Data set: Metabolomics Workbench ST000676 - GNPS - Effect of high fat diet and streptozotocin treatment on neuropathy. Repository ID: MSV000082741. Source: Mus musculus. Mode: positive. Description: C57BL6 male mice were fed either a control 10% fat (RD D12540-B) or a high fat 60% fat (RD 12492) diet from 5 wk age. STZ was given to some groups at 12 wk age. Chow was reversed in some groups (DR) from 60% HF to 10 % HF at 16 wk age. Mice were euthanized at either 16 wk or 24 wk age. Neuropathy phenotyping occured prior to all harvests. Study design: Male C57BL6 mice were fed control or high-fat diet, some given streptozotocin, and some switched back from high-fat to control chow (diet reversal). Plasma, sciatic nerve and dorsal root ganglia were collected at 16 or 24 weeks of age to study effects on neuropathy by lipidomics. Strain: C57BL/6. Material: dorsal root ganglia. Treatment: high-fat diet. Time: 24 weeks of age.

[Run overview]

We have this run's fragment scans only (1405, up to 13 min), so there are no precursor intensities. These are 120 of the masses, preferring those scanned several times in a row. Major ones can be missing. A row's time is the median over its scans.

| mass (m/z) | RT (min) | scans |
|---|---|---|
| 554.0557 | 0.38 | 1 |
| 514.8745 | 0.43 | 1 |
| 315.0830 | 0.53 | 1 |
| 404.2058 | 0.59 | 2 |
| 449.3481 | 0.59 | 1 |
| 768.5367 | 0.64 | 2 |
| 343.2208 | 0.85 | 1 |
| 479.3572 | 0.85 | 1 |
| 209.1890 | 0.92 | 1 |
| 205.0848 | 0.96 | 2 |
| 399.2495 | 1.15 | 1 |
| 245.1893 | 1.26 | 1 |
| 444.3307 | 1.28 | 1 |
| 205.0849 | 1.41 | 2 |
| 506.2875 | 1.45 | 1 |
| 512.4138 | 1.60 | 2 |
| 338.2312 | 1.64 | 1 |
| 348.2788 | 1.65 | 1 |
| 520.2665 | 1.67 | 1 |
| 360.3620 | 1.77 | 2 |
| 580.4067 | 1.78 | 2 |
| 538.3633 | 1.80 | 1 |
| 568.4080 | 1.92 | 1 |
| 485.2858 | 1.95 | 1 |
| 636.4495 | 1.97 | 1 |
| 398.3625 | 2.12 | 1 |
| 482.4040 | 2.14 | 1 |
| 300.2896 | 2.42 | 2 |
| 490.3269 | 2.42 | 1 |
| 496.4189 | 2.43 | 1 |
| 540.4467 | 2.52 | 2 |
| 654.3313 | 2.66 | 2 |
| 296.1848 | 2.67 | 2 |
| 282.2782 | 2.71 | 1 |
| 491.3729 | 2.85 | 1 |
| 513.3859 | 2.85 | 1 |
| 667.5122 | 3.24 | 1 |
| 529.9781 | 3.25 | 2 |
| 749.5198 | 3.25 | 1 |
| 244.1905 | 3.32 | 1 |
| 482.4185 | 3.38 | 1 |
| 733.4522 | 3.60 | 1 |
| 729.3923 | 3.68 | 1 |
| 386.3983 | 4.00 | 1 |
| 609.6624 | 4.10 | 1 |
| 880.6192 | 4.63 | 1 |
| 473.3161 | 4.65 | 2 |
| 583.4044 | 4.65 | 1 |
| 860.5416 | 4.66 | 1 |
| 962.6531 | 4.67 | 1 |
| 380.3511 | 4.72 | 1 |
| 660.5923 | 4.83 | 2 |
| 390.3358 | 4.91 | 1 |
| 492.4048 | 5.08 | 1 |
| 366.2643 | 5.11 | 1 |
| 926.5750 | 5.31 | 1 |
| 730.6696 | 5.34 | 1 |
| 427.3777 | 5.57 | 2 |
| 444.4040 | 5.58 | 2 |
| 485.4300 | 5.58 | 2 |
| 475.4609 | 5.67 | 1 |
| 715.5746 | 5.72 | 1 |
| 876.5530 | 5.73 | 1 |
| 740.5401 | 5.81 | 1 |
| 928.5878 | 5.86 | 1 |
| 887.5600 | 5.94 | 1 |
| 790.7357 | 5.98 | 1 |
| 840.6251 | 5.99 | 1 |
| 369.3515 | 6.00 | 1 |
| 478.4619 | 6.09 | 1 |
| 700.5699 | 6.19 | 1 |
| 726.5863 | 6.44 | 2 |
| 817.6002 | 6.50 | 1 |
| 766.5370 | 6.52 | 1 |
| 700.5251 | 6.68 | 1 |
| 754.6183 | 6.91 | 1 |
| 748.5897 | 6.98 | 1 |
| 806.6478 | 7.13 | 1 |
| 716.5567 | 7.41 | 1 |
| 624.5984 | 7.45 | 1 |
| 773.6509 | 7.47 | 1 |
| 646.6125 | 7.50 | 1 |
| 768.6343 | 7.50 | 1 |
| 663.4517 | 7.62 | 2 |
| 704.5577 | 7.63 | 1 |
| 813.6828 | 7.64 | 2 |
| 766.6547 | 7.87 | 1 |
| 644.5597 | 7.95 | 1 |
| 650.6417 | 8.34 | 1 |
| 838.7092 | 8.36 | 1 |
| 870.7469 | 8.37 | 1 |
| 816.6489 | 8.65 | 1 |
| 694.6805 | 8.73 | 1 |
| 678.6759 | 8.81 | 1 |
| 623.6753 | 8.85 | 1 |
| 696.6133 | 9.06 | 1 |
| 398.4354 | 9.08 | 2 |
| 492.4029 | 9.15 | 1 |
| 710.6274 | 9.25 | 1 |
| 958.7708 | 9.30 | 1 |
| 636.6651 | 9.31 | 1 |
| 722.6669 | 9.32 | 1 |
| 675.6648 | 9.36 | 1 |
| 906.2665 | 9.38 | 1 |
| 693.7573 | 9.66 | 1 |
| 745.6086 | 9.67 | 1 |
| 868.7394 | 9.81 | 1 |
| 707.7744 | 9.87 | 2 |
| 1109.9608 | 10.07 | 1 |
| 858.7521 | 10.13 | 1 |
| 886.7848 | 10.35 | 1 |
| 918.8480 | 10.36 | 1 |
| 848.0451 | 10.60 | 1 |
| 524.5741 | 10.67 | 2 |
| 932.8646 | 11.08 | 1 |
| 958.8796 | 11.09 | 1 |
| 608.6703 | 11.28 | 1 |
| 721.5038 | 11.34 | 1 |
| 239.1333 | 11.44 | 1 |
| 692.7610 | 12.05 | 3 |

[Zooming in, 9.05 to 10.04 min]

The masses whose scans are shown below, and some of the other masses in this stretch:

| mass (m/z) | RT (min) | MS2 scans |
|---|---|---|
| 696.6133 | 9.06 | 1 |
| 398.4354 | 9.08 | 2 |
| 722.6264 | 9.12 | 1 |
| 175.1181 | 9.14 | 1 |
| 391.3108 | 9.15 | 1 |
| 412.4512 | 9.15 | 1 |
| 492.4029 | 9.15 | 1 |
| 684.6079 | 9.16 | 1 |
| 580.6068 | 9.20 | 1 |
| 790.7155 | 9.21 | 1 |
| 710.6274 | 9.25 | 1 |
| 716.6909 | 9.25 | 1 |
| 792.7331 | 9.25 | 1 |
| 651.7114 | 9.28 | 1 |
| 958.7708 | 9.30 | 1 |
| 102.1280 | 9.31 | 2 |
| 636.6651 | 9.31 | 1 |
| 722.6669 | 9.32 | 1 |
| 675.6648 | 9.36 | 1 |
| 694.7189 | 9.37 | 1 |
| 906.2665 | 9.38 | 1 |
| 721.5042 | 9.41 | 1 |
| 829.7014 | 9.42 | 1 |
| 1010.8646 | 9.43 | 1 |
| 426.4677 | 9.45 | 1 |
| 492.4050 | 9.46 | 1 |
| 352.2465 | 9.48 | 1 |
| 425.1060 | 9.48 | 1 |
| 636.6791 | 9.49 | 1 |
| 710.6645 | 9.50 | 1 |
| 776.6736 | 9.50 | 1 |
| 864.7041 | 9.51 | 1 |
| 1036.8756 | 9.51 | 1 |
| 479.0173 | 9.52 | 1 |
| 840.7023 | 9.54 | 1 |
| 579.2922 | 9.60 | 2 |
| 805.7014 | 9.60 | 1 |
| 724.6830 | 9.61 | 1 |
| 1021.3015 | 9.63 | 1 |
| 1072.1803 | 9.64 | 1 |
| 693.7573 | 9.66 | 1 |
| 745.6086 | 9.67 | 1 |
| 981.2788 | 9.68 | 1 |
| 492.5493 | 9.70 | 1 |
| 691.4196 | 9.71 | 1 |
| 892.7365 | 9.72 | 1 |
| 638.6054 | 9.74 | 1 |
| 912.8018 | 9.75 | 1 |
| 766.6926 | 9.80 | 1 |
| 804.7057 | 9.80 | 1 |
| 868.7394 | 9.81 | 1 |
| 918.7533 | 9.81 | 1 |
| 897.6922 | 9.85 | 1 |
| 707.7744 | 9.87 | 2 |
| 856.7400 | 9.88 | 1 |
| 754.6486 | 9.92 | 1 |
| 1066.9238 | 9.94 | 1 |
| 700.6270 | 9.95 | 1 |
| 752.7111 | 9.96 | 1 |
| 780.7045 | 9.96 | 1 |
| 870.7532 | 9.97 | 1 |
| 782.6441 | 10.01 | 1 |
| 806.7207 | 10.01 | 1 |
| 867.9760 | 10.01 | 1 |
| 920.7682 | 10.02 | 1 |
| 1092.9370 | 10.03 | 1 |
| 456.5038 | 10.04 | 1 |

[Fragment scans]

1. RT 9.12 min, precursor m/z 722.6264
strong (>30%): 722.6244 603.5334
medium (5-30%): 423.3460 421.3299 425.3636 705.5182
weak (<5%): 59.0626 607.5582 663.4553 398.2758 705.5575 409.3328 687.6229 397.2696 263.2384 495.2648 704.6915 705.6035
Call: Ion C44H84NO6+, likely [M+NH4]+ of C44H80O6; structure open. A better scan would help confirm this.
Assigned peaks:
421.3299 = C26H45O4+
423.3460 = C26H47O4+
425.3636 = C26H49O4+
603.5334 = C39H71O4+
722.6244 = precursor

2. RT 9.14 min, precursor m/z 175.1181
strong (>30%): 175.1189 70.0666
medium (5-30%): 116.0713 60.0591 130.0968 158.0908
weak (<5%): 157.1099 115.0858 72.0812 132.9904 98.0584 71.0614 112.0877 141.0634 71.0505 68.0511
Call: Putatively Arginine (C6H14N4O2, [M+H]+): N=C(N)NCCCC(N)C(=O)O.
Assigned peaks:
72.0812 = C4H10N+
112.0877 = C5H10N3+ (CH5NO2 lost)
115.0858 = C5H11N2O+ (CH4N2O lost)
116.0713 = C5H10NO2+ (*CCCC(N)C(=O)O)
130.0968 = C5H12N3O+ (CH3NO lost)
175.1189 = precursor

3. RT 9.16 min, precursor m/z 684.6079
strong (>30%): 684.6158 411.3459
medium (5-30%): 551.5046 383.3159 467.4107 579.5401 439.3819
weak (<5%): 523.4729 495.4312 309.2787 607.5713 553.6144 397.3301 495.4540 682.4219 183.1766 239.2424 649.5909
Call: The ion is C41H82NO6+.
Assigned peaks:
309.2787 = C20H37O2+
383.3159 = C23H43O4+
411.3459 = C25H47O4+
467.4107 = C29H55O4+
523.4729 = C33H63O4+
551.5046 = C35H67O4+
579.5401 = C40H69NO+•
684.6158 = precursor

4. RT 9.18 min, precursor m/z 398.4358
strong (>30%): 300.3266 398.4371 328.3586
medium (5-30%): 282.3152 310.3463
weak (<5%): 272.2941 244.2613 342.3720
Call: The ion is C26H56NO+.
Assigned peaks:
282.3152 = C19H40N+
300.3266 = C19H42NO+ (C7H14 lost)
310.3463 = C21H44N+ (C5H12O lost)
328.3586 = C21H46NO+ (C5H10 lost)
398.4371 = precursor

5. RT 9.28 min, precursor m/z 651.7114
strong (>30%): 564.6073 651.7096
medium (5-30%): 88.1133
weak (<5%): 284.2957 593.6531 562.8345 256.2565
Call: Reads as inorganic or metal-containing ion. A better scan would help confirm this.

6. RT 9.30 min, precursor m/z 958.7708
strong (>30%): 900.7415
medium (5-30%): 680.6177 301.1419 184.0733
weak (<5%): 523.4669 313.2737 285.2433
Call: Ion formula probably C56H105NNaO9+. Another ion of the same compound would help confirm this.

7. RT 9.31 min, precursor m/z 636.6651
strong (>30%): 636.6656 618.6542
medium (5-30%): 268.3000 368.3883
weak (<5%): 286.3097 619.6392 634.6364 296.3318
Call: Tentatively N-[(2S,3R)-3-hydroxyoctadecan-2-yl]tetracosanamide, CCCCCCCCCCCCCCCCCCCCCCCC(=O)NC(C)C(O)CCCCCCCCCCCCCCC or a related isomer (C42H85NO2, [M+H]+).
Assigned peaks:
268.3000 = C18H38N+
286.3097 = C18H40NO+
368.3883 = C24H50NO+
618.6542 = C42H84NO+ (H2O lost)
636.6656 = precursor

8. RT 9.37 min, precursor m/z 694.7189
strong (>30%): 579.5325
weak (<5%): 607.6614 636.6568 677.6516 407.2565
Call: Reads as inorganic or metal-containing ion.

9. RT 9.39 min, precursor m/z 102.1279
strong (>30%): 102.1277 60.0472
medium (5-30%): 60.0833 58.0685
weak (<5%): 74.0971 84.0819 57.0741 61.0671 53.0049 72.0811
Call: Ion formula probably C6H16N+. May be an in-source fragment.

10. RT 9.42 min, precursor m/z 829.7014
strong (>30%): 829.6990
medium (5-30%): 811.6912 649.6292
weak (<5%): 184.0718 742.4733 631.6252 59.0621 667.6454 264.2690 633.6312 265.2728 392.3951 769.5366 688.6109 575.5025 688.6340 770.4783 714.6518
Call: The ion is C51H93N2O6+. Another ion of the same compound would help confirm this.
Assigned peaks:
264.2690 = C18H34N+
649.6292 = C46H81O+
714.6518 = C50H84NO+
811.6912 = C51H91N2O5+ (H2O lost)
829.6990 = precursor

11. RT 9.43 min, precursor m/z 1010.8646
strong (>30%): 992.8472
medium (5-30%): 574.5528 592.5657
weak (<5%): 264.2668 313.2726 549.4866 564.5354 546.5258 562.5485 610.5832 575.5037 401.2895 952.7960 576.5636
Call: Ion C60H116NO10+, likely [M+H]+ of C60H115NO10; structure open.
Assigned peaks:
264.2668 = C18H34N+
574.5528 = C38H72NO2+
592.5657 = C38H74NO3+
992.8472 = C60H114NO9+ (H2O lost)
Candidates for C60H115NO10 [M+H]+, with the chance of each:
0.27 CCCCCCCCCCCCCC=CC(O)C(COC1OC(CO)C(O)C(O)C1OC(=O)CCCCCCCCCCCCCCC)NC(=O)C(O)CCCCCCCCCCCCCCCCCC
0.03 CCCCCCCCCCCC=CC(O)C(COC1OC(CO)C(O)C(O)C1OC(=O)CCCCCCCCCCCCCCC)NC(=O)C(O)CCCCCCCCCCCCCCCCCCCC
0.70 none of these

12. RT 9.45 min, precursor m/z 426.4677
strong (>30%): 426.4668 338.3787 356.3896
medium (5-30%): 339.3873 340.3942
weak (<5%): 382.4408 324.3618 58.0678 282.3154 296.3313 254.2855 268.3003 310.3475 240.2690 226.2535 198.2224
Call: The ion is C28H60NO+.
Assigned peaks:
324.3618 = C22H46N+
338.3787 = C23H48N+ (C5H12O lost)
340.3942 = C23H50N+ (C5H10O lost)
356.3896 = C23H50NO+ (C5H10 lost)
382.4408 = C26H56N+ (C2H4O lost)
426.4668 = precursor

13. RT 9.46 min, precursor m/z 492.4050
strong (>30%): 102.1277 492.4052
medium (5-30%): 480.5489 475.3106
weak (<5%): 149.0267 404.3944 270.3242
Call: Ion formula probably C30H54NO4+. A better scan would help confirm this.

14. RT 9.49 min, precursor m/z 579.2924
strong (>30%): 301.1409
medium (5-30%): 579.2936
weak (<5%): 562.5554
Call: The ion is C32H44NaO8+.
Assigned peaks:
301.1409 = C16H22NaO4+
579.2936 = precursor

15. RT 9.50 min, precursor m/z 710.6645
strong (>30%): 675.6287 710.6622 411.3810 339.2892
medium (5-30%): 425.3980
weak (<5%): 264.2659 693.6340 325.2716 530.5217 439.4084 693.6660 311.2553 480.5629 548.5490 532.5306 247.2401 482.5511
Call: Lipid: DG 18:1_23:0 (C44H84O5, [M+NH4]+). Chain lengths come from the fragments; sn-positions and double-bond positions are open.
Assigned peaks:
339.2892 = C21H39O3+
411.3810 = C26H51O3+
425.3980 = C27H53O3+
675.6287 = C44H83O4+ (H2O + NH3 lost)
710.6622 = precursor

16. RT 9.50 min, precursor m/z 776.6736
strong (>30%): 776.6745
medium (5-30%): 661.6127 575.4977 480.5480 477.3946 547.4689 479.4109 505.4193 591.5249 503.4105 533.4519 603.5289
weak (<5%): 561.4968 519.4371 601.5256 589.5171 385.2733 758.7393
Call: The ion is C48H90NO6+.
Assigned peaks:
385.2733 = C25H37O3+
477.3946 = C30H53O4+
479.4109 = C30H55O4+
480.5480 = C33H70N+
503.4105 = C32H55O4+
519.4371 = C33H59O4+
547.4689 = C35H63O4+
589.5171 = C38H69O4+
591.5249 = C37H69NO4+•
661.6127 = C43H81O4+
776.6745 = precursor

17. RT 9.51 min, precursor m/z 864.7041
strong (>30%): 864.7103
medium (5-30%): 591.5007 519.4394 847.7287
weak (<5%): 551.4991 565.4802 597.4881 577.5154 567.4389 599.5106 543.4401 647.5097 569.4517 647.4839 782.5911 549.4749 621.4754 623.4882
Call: The ion is C55H94NO6+. A better scan would help confirm this.
Assigned peaks:
519.4394 = C33H59O4+
543.4401 = C35H59O4+
551.4991 = C35H67O4+
565.4802 = C35H65O5+
567.4389 = C37H59O4+
577.5154 = C37H69O4+
597.4881 = C39H65O4+
647.5097 = C39H69NO6+•
864.7103 = precursor

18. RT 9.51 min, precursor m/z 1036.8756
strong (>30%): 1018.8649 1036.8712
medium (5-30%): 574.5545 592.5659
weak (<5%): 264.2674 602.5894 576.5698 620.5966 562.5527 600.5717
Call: Ion C62H118NO10+, likely [M+H]+ of C62H117NO10; structure open.
Assigned peaks:
264.2674 = C18H34N+
574.5545 = C38H72NO2+
592.5659 = C38H74NO3+
1018.8649 = C62H116NO9+ (H2O lost)
1036.8712 = precursor

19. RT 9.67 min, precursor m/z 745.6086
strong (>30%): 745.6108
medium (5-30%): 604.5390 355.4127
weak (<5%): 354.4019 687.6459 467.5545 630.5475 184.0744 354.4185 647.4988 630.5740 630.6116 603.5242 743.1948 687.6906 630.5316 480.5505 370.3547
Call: Ion formula probably C45H86KO5+. Another ion of the same compound would help confirm this.

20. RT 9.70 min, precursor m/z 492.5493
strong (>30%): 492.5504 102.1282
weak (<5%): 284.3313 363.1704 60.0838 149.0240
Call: The ion is C34H70N+.
Assigned peaks:
102.1282 = C6H16N+
492.5504 = precursor

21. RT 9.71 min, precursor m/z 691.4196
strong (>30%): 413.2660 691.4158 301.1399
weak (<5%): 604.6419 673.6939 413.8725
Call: Ion formula probably C40H60NaO8+. A better scan would help confirm this.
Assigned peaks:
301.1399 = C16H22NaO4+
691.4158 = precursor

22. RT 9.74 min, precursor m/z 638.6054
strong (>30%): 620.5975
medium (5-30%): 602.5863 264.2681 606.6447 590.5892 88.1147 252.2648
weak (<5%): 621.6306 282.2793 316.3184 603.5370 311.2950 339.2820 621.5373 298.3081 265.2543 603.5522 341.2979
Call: Reads as inorganic or metal-containing ion.

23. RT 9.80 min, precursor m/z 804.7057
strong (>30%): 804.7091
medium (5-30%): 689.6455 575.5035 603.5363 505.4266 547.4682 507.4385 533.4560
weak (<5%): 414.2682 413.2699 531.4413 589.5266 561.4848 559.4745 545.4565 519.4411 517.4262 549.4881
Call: The ion is C50H94NO6+. Likely class: Glycerolipids.
Assigned peaks:
413.2699 = C26H37O4+
505.4266 = C32H57O4+
507.4385 = C32H59O4+
517.4262 = C33H57O4+
519.4411 = C33H59O4+
531.4413 = C34H59O4+
533.4560 = C34H61O4+
545.4565 = C35H61O4+
547.4682 = C35H63O4+
549.4881 = C35H65O4+
559.4745 = C36H63O4+
561.4848 = C36H65O4+
575.5035 = C37H67O4+
603.5363 = C39H71O4+
689.6455 = C45H85O4+
804.7091 = precursor

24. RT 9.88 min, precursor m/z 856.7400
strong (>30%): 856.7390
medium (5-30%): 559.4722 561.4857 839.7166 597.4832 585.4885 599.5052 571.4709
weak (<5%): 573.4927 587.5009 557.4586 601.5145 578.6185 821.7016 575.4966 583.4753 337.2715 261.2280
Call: The ion is C54H98NO6+.
Assigned peaks:
337.2715 = C21H37O3+
557.4586 = C36H61O4+
559.4722 = C36H63O4+
561.4857 = C36H65O4+
571.4709 = C37H63O4+
585.4885 = C38H65O4+
587.5009 = C38H67O4+
597.4832 = C39H65O4+
599.5052 = C39H67O4+
601.5145 = C39H69O4+
821.7016 = C54H93O5+ (H2O + NH3 lost)
839.7166 = C54H95O6+ (NH3 lost)
856.7390 = precursor

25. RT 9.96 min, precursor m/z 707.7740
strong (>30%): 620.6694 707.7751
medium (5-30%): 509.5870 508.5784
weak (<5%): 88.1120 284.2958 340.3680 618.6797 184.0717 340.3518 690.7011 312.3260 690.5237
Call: Formula candidates: C47H99N2O+ 0.42.

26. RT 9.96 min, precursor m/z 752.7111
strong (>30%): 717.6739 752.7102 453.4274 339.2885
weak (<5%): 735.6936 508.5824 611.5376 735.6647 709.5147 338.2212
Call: diacylglycerol; DG 18:1_26:0; C47H90O5; [M+NH4]+. Chain lengths come from the fragments; sn-positions and double-bond positions are open.
Assigned peaks:
339.2885 = C21H39O3+
453.4274 = C29H57O3+
717.6739 = C47H89O4+ (H2O + NH3 lost)
752.7102 = precursor

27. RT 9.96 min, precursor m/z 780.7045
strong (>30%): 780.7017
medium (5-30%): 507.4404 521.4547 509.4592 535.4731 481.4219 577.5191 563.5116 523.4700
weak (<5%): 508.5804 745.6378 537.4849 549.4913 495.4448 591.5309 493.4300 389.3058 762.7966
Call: The ion is C48H94NO6+.
Assigned peaks:
389.3058 = C25H41O3+
481.4219 = C30H57O4+
507.4404 = C32H59O4+
508.5804 = C35H74N+
521.4547 = C33H61O4+
523.4700 = C33H63O4+
535.4731 = C34H63O4+
537.4849 = C34H65O4+
577.5191 = C37H69O4+
591.5309 = C38H71O4+
780.7017 = precursor

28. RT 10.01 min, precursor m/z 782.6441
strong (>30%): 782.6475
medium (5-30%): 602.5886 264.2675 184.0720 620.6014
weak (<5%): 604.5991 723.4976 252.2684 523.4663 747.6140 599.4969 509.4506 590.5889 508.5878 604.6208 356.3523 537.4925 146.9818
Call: Ion C46H88NO8+, likely [M+H-H2O]+ of C46H89NO9; structure open.
Assigned peaks:
252.2684 = C17H34N+
264.2675 = C18H34N+
356.3523 = C22H46NO2+
590.5889 = C39H76NO2+
602.5886 = C40H76NO2+
604.5991 = C40H78NO2+
747.6140 = C46H83O7+ (H2O + NH3 lost)
782.6475 = precursor

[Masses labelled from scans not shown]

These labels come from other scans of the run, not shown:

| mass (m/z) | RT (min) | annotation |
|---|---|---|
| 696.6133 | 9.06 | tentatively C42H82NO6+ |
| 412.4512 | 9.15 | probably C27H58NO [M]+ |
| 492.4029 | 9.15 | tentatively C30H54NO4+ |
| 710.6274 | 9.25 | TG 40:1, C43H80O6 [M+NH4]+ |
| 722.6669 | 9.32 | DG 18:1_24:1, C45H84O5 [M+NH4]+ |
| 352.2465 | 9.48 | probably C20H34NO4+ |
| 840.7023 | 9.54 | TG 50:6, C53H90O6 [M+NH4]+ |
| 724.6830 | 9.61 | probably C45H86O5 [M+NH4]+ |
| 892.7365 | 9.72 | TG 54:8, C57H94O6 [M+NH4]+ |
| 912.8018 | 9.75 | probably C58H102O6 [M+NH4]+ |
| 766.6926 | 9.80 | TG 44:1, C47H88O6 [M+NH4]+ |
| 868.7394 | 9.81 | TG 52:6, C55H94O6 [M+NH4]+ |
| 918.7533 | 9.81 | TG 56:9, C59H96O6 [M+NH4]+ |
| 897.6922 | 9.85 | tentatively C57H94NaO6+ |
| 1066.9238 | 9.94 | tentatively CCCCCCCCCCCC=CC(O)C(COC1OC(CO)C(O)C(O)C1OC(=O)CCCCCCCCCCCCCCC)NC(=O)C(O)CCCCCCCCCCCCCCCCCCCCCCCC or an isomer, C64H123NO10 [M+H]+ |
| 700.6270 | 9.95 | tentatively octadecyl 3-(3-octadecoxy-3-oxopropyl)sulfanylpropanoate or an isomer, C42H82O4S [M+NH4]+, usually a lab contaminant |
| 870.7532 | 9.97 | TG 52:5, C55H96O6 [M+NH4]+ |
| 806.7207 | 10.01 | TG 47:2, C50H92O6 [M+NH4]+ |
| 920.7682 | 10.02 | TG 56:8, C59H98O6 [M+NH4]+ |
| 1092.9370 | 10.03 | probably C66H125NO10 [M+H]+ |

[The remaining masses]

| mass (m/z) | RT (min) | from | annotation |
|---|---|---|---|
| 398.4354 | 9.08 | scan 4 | C26H56NO+ |
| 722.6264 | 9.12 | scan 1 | probably C44H80O6 [M+NH4]+ |
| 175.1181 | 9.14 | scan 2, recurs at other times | putatively Arginine, C6H14N4O2 [M+H]+ (perhaps background, or a peak's tail) |
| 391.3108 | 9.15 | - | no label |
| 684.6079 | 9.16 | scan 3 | C41H82NO6+ |
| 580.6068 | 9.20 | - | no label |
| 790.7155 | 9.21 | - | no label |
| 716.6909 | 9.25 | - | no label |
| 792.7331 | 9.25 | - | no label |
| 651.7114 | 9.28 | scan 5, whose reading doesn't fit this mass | no label |
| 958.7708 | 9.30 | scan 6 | tentatively C56H105NNaO9+ |
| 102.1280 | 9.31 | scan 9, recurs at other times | tentatively C6H16N+ (perhaps background, or a peak's tail) |
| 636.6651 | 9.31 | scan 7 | tentatively N-[(2S,3R)-3-hydroxyoctadecan-2-yl]tetracosanamide or an isomer, C42H85NO2 [M+H]+ |
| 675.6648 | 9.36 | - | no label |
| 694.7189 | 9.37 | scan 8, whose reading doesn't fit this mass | no label |
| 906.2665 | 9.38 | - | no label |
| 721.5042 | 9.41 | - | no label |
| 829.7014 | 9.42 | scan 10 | probably C51H93N2O6+ |
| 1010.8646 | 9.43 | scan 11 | probably C60H115NO10 [M+H]+ |
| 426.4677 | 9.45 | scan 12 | C28H60NO+ |
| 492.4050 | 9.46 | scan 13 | tentatively C30H54NO4+ |
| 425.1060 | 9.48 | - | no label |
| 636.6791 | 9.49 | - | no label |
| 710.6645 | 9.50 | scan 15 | DG 18:1_23:0, C44H84O5 [M+NH4]+ |
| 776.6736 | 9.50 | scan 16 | C48H90NO6+ |
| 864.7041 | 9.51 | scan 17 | probably C55H94NO6+ |
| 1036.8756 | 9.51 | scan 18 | probably C62H117NO10 [M+H]+ |
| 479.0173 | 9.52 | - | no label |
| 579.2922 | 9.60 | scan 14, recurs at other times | C32H44NaO8+ (perhaps background, or a peak's tail) |
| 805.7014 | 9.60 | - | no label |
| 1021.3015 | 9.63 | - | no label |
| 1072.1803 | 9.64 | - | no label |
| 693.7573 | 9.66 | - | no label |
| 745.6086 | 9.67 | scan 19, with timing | probably [M+K]+ of the molecule that gives 724.6830 (C45H86O5) |
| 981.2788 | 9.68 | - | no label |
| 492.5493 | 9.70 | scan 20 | C34H70N+ |
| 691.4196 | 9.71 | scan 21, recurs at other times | tentatively C40H60NaO8+ (perhaps background, or a peak's tail) |
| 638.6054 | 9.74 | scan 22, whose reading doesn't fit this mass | no label |
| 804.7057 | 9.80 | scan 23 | C50H94NO6+ |
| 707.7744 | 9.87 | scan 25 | no label |
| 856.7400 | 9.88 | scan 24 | C54H98NO6+ |
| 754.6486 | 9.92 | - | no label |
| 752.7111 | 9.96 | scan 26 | DG 18:1_26:0, C47H90O5 [M+NH4]+ |
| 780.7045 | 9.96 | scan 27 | C48H94NO6+ |
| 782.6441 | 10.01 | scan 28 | probably C46H89NO9 [M+H-H2O]+ |
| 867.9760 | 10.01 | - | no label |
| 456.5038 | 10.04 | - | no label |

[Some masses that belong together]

- At 9.61 min, 2 masses probably come from one molecule, C45H86O5: 724.6830 [M+NH4]+ and 745.6086 [M+K]+.